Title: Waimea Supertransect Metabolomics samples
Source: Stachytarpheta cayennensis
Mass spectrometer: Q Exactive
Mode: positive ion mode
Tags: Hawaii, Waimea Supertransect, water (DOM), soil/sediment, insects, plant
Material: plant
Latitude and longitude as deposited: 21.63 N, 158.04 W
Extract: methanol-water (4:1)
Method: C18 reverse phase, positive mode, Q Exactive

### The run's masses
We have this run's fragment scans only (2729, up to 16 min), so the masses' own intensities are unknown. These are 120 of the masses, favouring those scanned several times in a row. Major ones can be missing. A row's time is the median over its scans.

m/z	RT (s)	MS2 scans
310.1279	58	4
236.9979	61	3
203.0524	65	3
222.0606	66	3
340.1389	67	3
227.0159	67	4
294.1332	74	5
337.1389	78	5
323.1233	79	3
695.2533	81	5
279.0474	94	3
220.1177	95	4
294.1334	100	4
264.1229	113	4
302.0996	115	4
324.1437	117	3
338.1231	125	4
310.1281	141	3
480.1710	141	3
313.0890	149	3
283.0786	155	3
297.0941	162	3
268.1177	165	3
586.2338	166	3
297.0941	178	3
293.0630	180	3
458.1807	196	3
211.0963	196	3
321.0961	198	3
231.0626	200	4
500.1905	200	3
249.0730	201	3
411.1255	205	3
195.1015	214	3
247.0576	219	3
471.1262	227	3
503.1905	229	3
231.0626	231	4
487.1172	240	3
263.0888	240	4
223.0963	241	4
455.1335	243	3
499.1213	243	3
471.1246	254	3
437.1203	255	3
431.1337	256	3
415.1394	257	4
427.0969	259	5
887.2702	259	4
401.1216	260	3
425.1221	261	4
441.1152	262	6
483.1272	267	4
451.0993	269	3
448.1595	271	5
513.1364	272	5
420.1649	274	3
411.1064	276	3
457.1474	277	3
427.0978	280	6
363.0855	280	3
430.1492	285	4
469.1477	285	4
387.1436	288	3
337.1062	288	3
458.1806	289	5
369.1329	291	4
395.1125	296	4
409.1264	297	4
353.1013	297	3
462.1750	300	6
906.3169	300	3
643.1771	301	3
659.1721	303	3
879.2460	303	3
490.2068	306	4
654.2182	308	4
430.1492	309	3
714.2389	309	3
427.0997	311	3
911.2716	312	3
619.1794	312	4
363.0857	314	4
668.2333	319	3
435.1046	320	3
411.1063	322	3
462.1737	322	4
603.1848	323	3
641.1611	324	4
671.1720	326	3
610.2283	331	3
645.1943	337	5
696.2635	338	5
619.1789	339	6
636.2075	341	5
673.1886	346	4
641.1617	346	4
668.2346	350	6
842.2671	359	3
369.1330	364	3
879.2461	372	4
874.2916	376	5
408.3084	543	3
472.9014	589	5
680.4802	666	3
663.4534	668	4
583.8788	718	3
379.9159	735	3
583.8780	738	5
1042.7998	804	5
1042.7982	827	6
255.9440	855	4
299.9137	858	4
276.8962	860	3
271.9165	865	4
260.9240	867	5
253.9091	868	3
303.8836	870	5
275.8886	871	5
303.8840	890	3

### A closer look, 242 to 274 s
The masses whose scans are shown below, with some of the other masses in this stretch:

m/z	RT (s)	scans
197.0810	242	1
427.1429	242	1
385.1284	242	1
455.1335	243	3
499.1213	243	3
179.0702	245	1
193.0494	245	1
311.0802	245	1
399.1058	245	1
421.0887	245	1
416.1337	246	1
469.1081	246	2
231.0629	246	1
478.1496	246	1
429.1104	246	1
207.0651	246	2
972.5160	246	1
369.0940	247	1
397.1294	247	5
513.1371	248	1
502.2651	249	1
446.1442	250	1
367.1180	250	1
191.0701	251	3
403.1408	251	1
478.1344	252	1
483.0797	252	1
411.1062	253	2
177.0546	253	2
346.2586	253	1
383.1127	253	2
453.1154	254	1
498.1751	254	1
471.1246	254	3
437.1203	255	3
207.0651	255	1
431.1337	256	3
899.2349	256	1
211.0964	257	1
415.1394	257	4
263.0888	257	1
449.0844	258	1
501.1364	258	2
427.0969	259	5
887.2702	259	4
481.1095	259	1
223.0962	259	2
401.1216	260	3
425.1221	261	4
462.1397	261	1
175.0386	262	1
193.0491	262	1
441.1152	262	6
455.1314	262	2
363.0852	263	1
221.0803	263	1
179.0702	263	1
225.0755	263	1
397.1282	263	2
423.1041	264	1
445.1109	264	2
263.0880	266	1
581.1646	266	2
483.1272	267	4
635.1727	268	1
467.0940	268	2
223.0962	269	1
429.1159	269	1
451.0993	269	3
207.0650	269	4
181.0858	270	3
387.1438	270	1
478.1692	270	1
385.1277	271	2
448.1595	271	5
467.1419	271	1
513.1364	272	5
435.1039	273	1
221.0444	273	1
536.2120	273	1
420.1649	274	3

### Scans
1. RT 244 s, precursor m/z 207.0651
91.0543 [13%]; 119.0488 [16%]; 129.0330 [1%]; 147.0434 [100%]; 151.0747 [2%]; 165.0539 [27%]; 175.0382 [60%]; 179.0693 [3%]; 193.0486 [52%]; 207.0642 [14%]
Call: Best ion formula, uncertain: C11H11O4+. A better scan would help confirm this.

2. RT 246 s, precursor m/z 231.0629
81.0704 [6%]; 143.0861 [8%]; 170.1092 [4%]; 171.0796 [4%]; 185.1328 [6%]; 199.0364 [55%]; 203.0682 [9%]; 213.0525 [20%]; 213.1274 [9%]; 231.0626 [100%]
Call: Best ion formula, uncertain: C11H12NaO4+. Estimated probability 0.67.
Peak assignments: 231.0626 = precursor; 213.0525 = C11H10NaO3+ (loss of H2O); 203.0682 = C10H12NaO3+ (loss of CO); 199.0364 = C10H8NaO3+ (loss of CH4O); 81.0704 = C6H9+ (loss of C5H3NaO4)

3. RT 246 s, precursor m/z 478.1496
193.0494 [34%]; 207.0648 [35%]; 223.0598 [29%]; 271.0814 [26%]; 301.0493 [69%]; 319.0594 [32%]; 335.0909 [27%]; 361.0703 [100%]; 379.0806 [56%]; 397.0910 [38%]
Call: Not annotated.

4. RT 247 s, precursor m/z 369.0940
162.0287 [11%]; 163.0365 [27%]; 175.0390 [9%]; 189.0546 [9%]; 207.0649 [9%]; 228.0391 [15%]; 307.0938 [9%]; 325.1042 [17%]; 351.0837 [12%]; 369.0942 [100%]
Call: Ion C18H18NaO7+, likely [M+Na]+ of C18H18O7; structure open. Estimated probability 0.92.
Peak assignments: 369.0942 = precursor; 351.0837 = C18H16NaO6+ (loss of H2O); 307.0938 = C17H16NaO4+ (loss of CH2O3); 228.0391 = C11H9NaO4+•; 207.0649 = C11H11O4+ (loss of C7H7NaO3); 189.0546 = C11H9O3+ (loss of C7H9NaO4); 175.0390 = C10H7O3+ (loss of C8H11NaO4); 163.0365 = C7H8NaO3+; 162.0287 = C7H7NaO3+•

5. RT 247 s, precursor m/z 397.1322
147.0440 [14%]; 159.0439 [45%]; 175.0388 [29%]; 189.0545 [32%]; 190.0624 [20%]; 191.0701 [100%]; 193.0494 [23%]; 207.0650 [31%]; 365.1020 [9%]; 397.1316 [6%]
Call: Candidate ion formulas, none certain: C13H26NaO12+, score 0.10.

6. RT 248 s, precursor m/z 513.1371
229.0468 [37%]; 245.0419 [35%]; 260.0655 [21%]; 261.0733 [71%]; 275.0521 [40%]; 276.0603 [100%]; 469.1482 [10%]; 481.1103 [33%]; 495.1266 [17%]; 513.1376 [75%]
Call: Ion C24H26NaO11+, likely [M+Na]+ of C24H26O11; structure open. Estimated probability 0.82.
Peak assignments: 513.1376 = precursor; 495.1266 = C24H24NaO10+ (loss of H2O); 481.1103 = C23H22NaO10+ (loss of CH4O); 469.1482 = C23H26NaO9+ (loss of CO2); 276.0603 = C12H13NaO6+•; 261.0733 = C12H14NaO5+; 260.0655 = C12H13NaO5+•; 245.0419 = C11H10NaO5+; 229.0468 = C11H10NaO4+

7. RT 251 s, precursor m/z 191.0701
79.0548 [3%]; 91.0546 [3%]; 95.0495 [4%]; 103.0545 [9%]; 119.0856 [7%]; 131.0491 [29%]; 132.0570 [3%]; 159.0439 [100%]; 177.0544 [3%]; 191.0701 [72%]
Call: The ion is C11H11O3+. Estimated probability 1.00.
Peak assignments: 191.0701 = precursor; 159.0439 = C10H7O2+ (loss of CH4O); 131.0491 = C9H7O+ (loss of C2H4O2); 119.0856 = C9H11+ (loss of C2O3); 103.0545 = C8H7+ (loss of C3H4O3); 95.0495 = C6H7O+ (loss of C5H4O2)

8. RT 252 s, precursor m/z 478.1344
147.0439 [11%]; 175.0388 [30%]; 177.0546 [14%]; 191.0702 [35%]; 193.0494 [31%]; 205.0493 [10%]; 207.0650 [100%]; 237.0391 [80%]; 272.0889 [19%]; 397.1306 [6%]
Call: Ion C22H24NO11+, likely [M+NH4]+ of C22H20O11; structure open. Estimated probability 0.94.
Peak assignments: 272.0889 = C12H16O7+•; 237.0391 = C11H9O6+; 207.0650 = C11H11O4+; 205.0493 = C11H9O4+; 193.0494 = C10H9O4+; 191.0702 = C11H11O3+; 177.0546 = C10H9O3+; 175.0388 = C10H7O3+; 147.0439 = C9H7O2+

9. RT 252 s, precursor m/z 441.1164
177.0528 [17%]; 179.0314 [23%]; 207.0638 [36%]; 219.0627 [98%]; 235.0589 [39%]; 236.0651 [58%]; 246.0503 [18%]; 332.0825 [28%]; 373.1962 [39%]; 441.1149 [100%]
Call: Unknown.

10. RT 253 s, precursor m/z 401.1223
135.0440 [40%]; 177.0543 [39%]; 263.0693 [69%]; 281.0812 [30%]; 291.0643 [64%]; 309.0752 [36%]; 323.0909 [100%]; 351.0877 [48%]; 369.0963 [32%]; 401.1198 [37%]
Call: Likely calcium adduct ion: CaC15H25N2O8+. Estimated probability 0.72.

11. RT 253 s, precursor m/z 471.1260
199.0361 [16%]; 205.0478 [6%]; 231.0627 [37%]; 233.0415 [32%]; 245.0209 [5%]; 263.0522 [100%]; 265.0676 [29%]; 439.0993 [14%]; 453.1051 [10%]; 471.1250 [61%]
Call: Best ion formula, uncertain: C22H24NaO10+. Another ion of the same compound would help confirm this. Estimated probability 0.78.
Peak assignments: 471.1250 = precursor; 263.0522 = C11H12NaO6+; 233.0415 = C10H10NaO5+; 231.0627 = C11H12NaO4+; 205.0478 = C9H10NaO4+; 199.0361 = C10H8NaO3+

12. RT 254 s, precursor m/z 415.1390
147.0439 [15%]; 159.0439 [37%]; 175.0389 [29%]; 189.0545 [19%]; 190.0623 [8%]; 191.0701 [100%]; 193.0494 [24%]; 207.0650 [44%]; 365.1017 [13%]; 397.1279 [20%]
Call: The ion is C22H23O8+. Estimated probability 1.00.
Peak assignments: 397.1279 = C22H21O7+ (loss of H2O); 365.1017 = C21H17O6+; 207.0650 = C11H11O4+; 193.0494 = C10H9O4+; 191.0701 = C11H11O3+; 189.0545 = C11H9O3+; 175.0389 = C10H7O3+; 159.0439 = C10H7O2+; 147.0439 = C9H7O2+

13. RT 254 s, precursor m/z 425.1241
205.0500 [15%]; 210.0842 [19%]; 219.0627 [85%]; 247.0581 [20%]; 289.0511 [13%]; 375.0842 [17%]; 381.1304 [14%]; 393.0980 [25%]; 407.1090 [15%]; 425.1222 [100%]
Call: Best ion formula, uncertain: C23H21O8+. A better scan would help confirm this.

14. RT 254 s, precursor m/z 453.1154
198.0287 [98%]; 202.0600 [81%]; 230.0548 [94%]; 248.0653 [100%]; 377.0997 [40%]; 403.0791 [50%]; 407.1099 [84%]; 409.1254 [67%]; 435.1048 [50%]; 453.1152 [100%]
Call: Ion C22H22NaO9+, likely [M+Na]+ of C22H22O9; structure open. Estimated probability 0.99.
Peak assignments: 453.1152 = precursor; 435.1048 = C22H20NaO8+ (loss of H2O); 409.1254 = C21H22NaO7+ (loss of CO2); 407.1099 = C21H20NaO7+ (loss of CH2O2); 377.0997 = C20H18NaO6+ (loss of C2H4O3); 248.0653 = C11H13NaO5+•; 230.0548 = C11H11NaO4+•; 202.0600 = C10H11NaO3+•; 198.0287 = C10H7NaO3+•

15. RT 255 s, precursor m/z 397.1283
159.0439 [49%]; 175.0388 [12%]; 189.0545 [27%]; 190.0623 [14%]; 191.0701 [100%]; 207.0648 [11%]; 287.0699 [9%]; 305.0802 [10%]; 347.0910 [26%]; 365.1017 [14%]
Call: The ion is C22H21O7+. Estimated probability 0.97.
Candidates for C22H20O7 [M+H]+, with the chance of each: Preussomerin YT2, COC1CCC23Oc4cccc5c4C(Oc4ccc(O)c1c42)(O3)C(OC)CC5=O (0.13); COC(=O)C1=COC2OC3C(=Cc4ccc(C)c(OC)c4)C(=O)OC34C=CC1C24 (0.03); none of these (0.84)
Peak assignments: 365.1017 = C21H17O6+ (loss of CH4O); 287.0699 = C19H11O3+; 207.0648 = C11H11O4+ (loss of C11H10O3); 191.0701 = C11H11O3+; 190.0623 = C11H10O3+•; 189.0545 = C11H9O3+; 175.0388 = C10H7O3+; 159.0439 = C10H7O2+

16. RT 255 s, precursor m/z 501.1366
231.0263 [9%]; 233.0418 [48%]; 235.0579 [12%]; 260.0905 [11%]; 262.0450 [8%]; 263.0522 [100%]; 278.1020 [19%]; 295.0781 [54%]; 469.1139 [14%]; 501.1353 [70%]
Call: Ion C23H26NaO11+, likely [M+Na]+ of C23H26O11; structure open. Estimated probability 0.82.
Peak assignments: 501.1353 = precursor; 263.0522 = C11H12NaO6+; 260.0905 = C11H16O7+•; 235.0579 = C10H12NaO5+; 233.0418 = C10H10NaO5+; 231.0263 = C10H8NaO5+

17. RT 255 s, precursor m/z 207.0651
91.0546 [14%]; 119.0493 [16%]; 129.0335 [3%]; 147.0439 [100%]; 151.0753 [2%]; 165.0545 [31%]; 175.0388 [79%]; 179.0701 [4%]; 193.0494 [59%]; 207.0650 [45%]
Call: The ion is C11H11O4+. Estimated probability 1.00.
Peak assignments: 207.0650 = precursor; 193.0494 = C10H9O4+ (loss of CH2); 175.0388 = C10H7O3+ (loss of CH4O); 165.0545 = C9H9O3+ (loss of C2H2O); 147.0439 = C9H7O2+ (loss of C2H4O2); 119.0493 = C8H7O+ (loss of C3H4O3); 91.0546 = C7H7+ (loss of C4H4O4)

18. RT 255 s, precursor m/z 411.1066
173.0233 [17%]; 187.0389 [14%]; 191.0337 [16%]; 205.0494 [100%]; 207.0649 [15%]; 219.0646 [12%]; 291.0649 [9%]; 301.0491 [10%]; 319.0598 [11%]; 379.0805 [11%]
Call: Best ion formula, uncertain: C22H19O8+. Estimated probability 0.52.
Peak assignments: 319.0598 = C19H11O5+ (loss of C3H8O3); 291.0649 = C18H11O4+ (loss of C4H8O4); 207.0649 = C11H11O4+; 205.0494 = C11H9O4+; 191.0337 = C10H7O4+; 187.0389 = C11H7O3+

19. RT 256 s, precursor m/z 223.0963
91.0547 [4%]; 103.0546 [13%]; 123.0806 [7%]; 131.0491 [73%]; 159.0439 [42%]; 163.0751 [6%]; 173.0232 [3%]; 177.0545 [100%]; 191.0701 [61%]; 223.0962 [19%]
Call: Ion C12H15O4+, likely [M+H]+ of C12H14O4; structure open. Estimated probability 0.91.
Candidates for C12H14O4 [M+H]+, with the chance of each: dimethyl 2-benzylpropanedioate, COC(=O)C(Cc1ccccc1)C(=O)OC (0.06); dimethyl 3,3a,6,6a-tetrahydropentalene-1,4-dicarboxylate, COC(=O)C1=CCC2C(C(=O)OC)=CCC12 (0.04); none of these (0.90)
Peak assignments: 223.0962 = precursor; 191.0701 = C11H11O3+ (loss of CH4O); 177.0545 = C10H9O3+ (loss of C2H6O); 163.0751 = C10H11O2+ (loss of C2H4O2); 159.0439 = C10H7O2+; 131.0491 = C9H7O+ (loss of C3H8O3); 123.0806 = C8H11O+ (loss of C4H4O3); 103.0546 = C8H7+ (loss of C4H8O4)

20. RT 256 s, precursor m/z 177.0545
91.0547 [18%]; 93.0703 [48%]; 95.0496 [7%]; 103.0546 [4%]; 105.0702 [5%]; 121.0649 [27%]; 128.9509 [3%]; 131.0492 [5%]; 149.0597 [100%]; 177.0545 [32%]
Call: The ion is C10H9O3+. Estimated probability 1.00.
Peak assignments: 177.0545 = precursor; 149.0597 = C9H9O2+ (loss of CO); 131.0492 = C9H7O+ (loss of CH2O2); 121.0649 = C8H9O+ (loss of C2O2); 105.0702 = C8H9+ (loss of C2O3); 95.0496 = C6H7O+ (loss of C4H2O2); 93.0703 = C7H9+ (loss of C3O3); 91.0547 = C7H7+ (loss of C3H2O3)

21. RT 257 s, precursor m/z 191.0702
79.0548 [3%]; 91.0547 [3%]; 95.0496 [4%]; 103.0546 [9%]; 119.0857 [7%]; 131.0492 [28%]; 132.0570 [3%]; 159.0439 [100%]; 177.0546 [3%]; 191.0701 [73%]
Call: The ion is C11H11O3+. Estimated probability 1.00.
Peak assignments: 191.0701 = precursor; 159.0439 = C10H7O2+ (loss of CH4O); 131.0492 = C9H7O+ (loss of C2H4O2); 119.0857 = C9H11+ (loss of C2O3); 103.0546 = C8H7+ (loss of C3H4O3); 95.0496 = C6H7O+ (loss of C5H4O2)

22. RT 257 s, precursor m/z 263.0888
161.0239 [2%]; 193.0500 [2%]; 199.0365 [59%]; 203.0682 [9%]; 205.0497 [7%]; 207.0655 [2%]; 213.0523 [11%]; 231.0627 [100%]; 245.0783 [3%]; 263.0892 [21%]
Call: The ion is C12H16NaO5+. Another ion of the same compound would help confirm this. Estimated probability 0.96.
Peak assignments: 263.0892 = precursor; 231.0627 = C11H12NaO4+ (loss of CH4O); 203.0682 = C10H12NaO3+ (loss of C2H4O2)

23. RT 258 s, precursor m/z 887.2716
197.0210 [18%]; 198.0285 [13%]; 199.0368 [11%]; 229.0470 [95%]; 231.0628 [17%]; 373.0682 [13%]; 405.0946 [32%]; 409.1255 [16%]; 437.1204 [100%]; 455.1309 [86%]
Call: Best ion formula, uncertain: C44H48NaO18+. Estimated probability 0.70.
Peak assignments: 455.1309 = C22H24NaO9+; 437.1204 = C22H22NaO8+; 409.1255 = C21H22NaO7+; 405.0946 = C21H18NaO7+; 373.0682 = C20H14NaO6+; 231.0628 = C11H12NaO4+; 229.0470 = C11H10NaO4+; 199.0368 = C10H8NaO3+; 198.0285 = C10H7NaO3+•; 197.0210 = C10H6NaO3+

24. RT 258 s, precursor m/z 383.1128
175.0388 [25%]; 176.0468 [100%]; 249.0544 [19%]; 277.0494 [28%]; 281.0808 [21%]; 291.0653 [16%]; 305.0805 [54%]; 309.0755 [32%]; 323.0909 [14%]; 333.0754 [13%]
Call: The ion is C21H19O7+. Estimated probability 0.99.
Peak assignments: 333.0754 = C20H13O5+; 309.0755 = C18H13O5+ (loss of C3H6O2); 305.0805 = C19H13O4+ (loss of C2H6O3); 291.0653 = C18H11O4+ (loss of C3H8O3); 281.0808 = C17H13O4+ (loss of C4H6O3); 277.0494 = C17H9O4+ (loss of C4H10O3); 249.0544 = C16H9O3+ (loss of C5H10O4); 176.0468 = C10H8O3+•; 175.0388 = C10H7O3+

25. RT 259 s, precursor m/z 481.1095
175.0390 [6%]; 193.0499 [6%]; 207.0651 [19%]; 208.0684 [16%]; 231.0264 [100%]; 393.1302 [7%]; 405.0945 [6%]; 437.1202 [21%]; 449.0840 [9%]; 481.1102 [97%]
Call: Ion C23H22NaO10+, likely [M+Na]+ of C23H22O10; structure open. Estimated probability 0.95.
Peak assignments: 481.1102 = precursor; 449.0840 = C22H18NaO9+ (loss of CH4O); 437.1202 = C22H22NaO8+ (loss of CO2); 405.0945 = C21H18NaO7+ (loss of C2H4O3); 231.0264 = C10H8NaO5+; 207.0651 = C11H11O4+; 193.0499 = C10H9O4+; 175.0390 = C10H7O3+

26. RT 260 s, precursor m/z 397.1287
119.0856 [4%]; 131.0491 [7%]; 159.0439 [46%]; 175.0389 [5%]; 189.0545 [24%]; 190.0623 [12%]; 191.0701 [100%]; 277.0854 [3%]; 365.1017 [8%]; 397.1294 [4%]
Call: The ion is C22H21O7+. Estimated probability 0.99.
Peak assignments: 397.1294 = precursor; 365.1017 = C21H17O6+ (loss of CH4O); 191.0701 = C11H11O3+; 190.0623 = C11H10O3+•; 189.0545 = C11H9O3+; 175.0389 = C10H7O3+; 159.0439 = C10H7O2+; 131.0491 = C9H7O+

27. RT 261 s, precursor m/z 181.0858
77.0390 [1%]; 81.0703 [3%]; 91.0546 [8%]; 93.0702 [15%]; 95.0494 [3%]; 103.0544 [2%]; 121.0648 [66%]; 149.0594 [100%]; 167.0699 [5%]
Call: The ion is C10H13O3+. Estimated probability 1.00.
Peak assignments: 167.0699 = C9H11O3+ (loss of CH2); 149.0594 = C9H9O2+ (loss of CH4O); 121.0648 = C8H9O+ (loss of C2H4O2); 93.0702 = C7H9+ (loss of C3H4O3); 91.0546 = C7H7+ (loss of C3H6O3)

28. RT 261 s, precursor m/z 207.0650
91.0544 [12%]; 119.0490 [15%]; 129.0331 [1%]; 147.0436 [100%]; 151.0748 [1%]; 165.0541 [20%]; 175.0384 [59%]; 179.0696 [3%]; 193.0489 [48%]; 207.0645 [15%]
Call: The ion is C11H11O4+. Estimated probability 1.00.
Peak assignments: 207.0645 = precursor; 193.0489 = C10H9O4+ (loss of CH2); 175.0384 = C10H7O3+ (loss of CH4O); 165.0541 = C9H9O3+ (loss of C2H2O); 147.0436 = C9H7O2+ (loss of C2H4O2); 119.0490 = C8H7O+ (loss of C3H4O3); 91.0544 = C7H7+ (loss of C4H4O4)

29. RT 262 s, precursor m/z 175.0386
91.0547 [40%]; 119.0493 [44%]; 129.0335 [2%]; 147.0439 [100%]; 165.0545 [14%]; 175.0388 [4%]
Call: The ion is C10H7O3+. Estimated probability 1.00.
Peak assignments: 175.0388 = precursor; 147.0439 = C9H7O2+ (loss of CO); 119.0493 = C8H7O+ (loss of C2O2); 91.0547 = C7H7+ (loss of C3O3)

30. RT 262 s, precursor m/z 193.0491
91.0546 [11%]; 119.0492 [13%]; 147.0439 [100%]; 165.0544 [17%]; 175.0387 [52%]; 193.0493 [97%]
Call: The ion is C10H9O4+. Estimated probability 1.00.
Peak assignments: 193.0493 = precursor; 175.0387 = C10H7O3+ (loss of H2O); 165.0544 = C9H9O3+ (loss of CO); 147.0439 = C9H7O2+ (loss of CH2O2); 119.0492 = C8H7O+ (loss of C2H2O3); 91.0546 = C7H7+ (loss of C3H2O4)

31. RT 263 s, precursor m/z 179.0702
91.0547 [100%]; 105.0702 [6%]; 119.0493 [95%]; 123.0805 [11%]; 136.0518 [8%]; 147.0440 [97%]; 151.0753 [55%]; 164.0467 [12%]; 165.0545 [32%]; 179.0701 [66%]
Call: The ion is C10H11O3+. Estimated probability 1.00.
Peak assignments: 179.0701 = precursor; 165.0545 = C9H9O3+ (loss of CH2); 164.0467 = C9H8O3+•; 151.0753 = C9H11O2+ (loss of CO); 147.0440 = C9H7O2+ (loss of CH4O); 123.0805 = C8H11O+ (loss of C2O2); 119.0493 = C8H7O+ (loss of C2H4O2); 105.0702 = C8H9+ (loss of C2H2O3); 91.0547 = C7H7+ (loss of C3H4O3)

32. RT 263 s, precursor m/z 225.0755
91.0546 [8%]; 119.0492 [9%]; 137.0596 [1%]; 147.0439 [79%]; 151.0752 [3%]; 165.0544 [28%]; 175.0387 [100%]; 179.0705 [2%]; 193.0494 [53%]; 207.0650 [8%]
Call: The ion is C11H13O5+. Estimated probability 1.00.
Peak assignments: 207.0650 = C11H11O4+ (loss of H2O); 193.0494 = C10H9O4+ (loss of CH4O); 175.0387 = C10H7O3+; 165.0544 = C9H9O3+ (loss of C2H4O2); 147.0439 = C9H7O2+ (loss of C2H6O3); 119.0492 = C8H7O+ (loss of C3H6O4); 91.0546 = C7H7+ (loss of C4H6O5)

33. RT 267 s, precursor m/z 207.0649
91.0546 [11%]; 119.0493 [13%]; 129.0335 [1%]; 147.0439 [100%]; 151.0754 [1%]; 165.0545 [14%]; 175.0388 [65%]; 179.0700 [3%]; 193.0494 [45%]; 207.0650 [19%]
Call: The ion is C11H11O4+. Estimated probability 1.00.
Peak assignments: 207.0650 = precursor; 193.0494 = C10H9O4+ (loss of CH2); 175.0388 = C10H7O3+ (loss of CH4O); 165.0545 = C9H9O3+ (loss of C2H2O); 147.0439 = C9H7O2+ (loss of C2H4O2); 119.0493 = C8H7O+ (loss of C3H4O3); 91.0546 = C7H7+ (loss of C4H4O4)

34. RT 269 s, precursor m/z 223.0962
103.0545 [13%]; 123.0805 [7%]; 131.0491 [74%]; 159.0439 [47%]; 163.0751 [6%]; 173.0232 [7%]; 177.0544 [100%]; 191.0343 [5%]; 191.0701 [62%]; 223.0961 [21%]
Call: Ion C12H15O4+, likely [M+H]+ of C12H14O4; structure open. Estimated probability 0.91.
Candidates for C12H14O4 [M+H]+, with the chance of each: dimethyl 2-benzylpropanedioate, COC(=O)C(Cc1ccccc1)C(=O)OC (0.06); dimethyl 3,3a,6,6a-tetrahydropentalene-1,4-dicarboxylate, COC(=O)C1=CCC2C(C(=O)OC)=CCC12 (0.04); none of these (0.90)
Peak assignments: 223.0961 = precursor; 191.0701 = C11H11O3+ (loss of CH4O); 177.0544 = C10H9O3+ (loss of C2H6O); 163.0751 = C10H11O2+ (loss of C2H4O2); 159.0439 = C10H7O2+; 131.0491 = C9H7O+ (loss of C3H8O3); 123.0805 = C8H11O+ (loss of C4H4O3); 103.0545 = C8H7+ (loss of C4H8O4)

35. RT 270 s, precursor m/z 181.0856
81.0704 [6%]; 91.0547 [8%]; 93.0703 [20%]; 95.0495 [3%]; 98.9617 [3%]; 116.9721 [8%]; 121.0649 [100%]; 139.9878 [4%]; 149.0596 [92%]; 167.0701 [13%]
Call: The ion is C10H13O3+. Estimated probability 1.00.
Peak assignments: 167.0701 = C9H11O3+ (loss of CH2); 149.0596 = C9H9O2+ (loss of CH4O); 121.0649 = C8H9O+ (loss of C2H4O2); 93.0703 = C7H9+ (loss of C3H4O3); 91.0547 = C7H7+ (loss of C3H6O3); 81.0704 = C6H9+ (loss of C4H4O3)

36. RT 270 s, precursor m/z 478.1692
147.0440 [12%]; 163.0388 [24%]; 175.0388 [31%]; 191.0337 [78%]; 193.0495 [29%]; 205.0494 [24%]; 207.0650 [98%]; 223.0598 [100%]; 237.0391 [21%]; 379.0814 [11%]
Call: Ion C23H28NO10+, likely [M+NH4]+ of C23H24O10; structure open. Estimated probability 0.98.
Peak assignments: 379.0814 = C21H15O7+; 237.0391 = C11H9O6+; 223.0598 = C11H11O5+; 207.0650 = C11H11O4+; 205.0494 = C11H9O4+; 193.0495 = C10H9O4+; 191.0337 = C10H7O4+; 175.0388 = C10H7O3+; 163.0388 = C9H7O3+; 147.0440 = C9H7O2+

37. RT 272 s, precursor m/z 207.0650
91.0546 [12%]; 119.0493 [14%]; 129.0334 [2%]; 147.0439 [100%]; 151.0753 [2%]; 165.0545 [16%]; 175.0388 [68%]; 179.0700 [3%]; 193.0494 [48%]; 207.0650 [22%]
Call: The ion is C11H11O4+. Estimated probability 1.00.
Peak assignments: 207.0650 = precursor; 193.0494 = C10H9O4+ (loss of CH2); 175.0388 = C10H7O3+ (loss of CH4O); 165.0545 = C9H9O3+ (loss of C2H2O); 147.0439 = C9H7O2+ (loss of C2H4O2); 119.0493 = C8H7O+ (loss of C3H4O3); 91.0546 = C7H7+ (loss of C4H4O4)

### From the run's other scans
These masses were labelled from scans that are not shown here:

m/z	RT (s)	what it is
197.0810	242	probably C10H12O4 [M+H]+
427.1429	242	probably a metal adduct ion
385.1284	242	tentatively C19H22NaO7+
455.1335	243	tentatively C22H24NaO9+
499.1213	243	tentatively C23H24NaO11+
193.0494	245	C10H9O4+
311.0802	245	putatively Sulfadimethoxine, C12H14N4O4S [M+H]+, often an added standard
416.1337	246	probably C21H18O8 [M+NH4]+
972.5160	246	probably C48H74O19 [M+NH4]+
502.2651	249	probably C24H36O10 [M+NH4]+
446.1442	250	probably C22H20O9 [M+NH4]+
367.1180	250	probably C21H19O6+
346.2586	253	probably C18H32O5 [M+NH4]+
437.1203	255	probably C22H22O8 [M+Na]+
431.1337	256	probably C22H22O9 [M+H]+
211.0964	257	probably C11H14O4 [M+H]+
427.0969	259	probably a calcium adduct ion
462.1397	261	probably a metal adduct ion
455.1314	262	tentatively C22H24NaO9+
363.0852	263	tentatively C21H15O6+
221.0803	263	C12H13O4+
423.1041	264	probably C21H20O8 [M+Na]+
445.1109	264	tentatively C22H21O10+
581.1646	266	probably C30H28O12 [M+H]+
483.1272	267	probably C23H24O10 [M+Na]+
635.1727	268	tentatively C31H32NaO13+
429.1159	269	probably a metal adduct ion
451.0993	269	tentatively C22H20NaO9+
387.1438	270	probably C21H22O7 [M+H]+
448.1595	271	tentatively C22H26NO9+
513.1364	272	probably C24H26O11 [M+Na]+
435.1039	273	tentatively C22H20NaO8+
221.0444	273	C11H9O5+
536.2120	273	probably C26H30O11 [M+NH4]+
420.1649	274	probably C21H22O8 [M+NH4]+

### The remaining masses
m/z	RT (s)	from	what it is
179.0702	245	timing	probably [M+H-H2O]+ of the molecule that gives 197.0810 (C10H12O4)
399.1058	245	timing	probably [M+H]+ of the molecule that gives 416.1337 (C21H18O8)
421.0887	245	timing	probably [M+Na]+ of the molecule that gives 416.1337 (C21H18O8)
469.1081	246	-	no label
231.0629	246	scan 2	tentatively C11H12NaO4+
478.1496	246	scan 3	no label
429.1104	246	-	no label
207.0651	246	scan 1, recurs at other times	tentatively C11H11O4+ (perhaps background, or a peak's tail)
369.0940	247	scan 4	probably C18H18O7 [M+Na]+
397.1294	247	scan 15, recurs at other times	C22H21O7+ (perhaps background, or a peak's tail)
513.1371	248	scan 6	probably C24H26O11 [M+Na]+
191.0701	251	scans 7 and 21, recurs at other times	C11H11O3+ (perhaps background, or a peak's tail)
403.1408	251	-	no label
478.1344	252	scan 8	probably C22H20O11 [M+NH4]+
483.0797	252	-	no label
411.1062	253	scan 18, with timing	probably [M+H-H2O]+ of the molecule that gives 446.1442 (C22H20O9)
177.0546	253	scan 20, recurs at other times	C10H9O3+ (perhaps background, or a peak's tail)
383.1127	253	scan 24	C21H19O7+
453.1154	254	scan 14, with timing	probably [M+Na]+ of the molecule that gives 431.1337 (C22H22O9)
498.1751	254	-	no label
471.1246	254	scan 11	tentatively C22H24NaO10+
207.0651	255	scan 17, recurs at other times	C11H11O4+ (perhaps background, or a peak's tail)
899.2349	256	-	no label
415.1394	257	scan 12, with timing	probably [M+H]+ of the molecule that gives 437.1203 (C22H22O8)
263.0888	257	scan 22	probably C12H16NaO5+
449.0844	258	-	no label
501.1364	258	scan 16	probably C23H26O11 [M+Na]+
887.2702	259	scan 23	tentatively C44H48NaO18+
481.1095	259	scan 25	probably C23H22O10 [M+Na]+
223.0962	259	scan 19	probably C12H14O4 [M+H]+
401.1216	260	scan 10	probably a calcium adduct ion
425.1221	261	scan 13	tentatively C23H21O8+
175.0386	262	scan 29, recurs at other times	C10H7O3+ (perhaps background, or a peak's tail)
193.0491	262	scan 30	C10H9O4+
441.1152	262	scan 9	no label
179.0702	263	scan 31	C10H11O3+
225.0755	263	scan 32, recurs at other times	C11H13O5+ (perhaps background, or a peak's tail)
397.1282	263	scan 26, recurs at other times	C22H21O7+ (perhaps background, or a peak's tail)
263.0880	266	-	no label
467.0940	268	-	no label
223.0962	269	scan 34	probably C12H14O4 [M+H]+
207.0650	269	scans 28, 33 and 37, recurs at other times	C11H11O4+ (perhaps background, or a peak's tail)
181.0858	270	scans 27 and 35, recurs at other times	C10H13O3+ (perhaps background, or a peak's tail)
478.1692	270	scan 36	probably C23H24O10 [M+NH4]+
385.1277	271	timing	probably [M+H-H2O]+ of the molecule that gives 420.1649 (C21H22O8)
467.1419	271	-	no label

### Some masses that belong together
- At 242 s, 2 masses probably come from one molecule, C10H12O4: 197.0810 [M+H]+ and 179.0702 [M+H-H2O]+.
- At 246 s, 3 masses probably come from one molecule, C21H18O8: 416.1337 [M+NH4]+, 399.1058 [M+H]+ and 421.0887 [M+Na]+.
- At 250 s, 2 masses probably come from one molecule, C22H20O9: 446.1442 [M+NH4]+ and 411.1062 [M+H-H2O]+.
- At 255 s, 2 masses probably come from one molecule, C22H22O8: 437.1203 [M+Na]+ and 415.1394 [M+H]+.
- At 256 s, 2 masses probably come from one molecule, C22H22O9: 431.1337 [M+H]+ and 453.1154 [M+Na]+.
- At 274 s, 2 masses probably come from one molecule, C21H22O8: 420.1649 [M+NH4]+ and 385.1277 [M+H-H2O]+.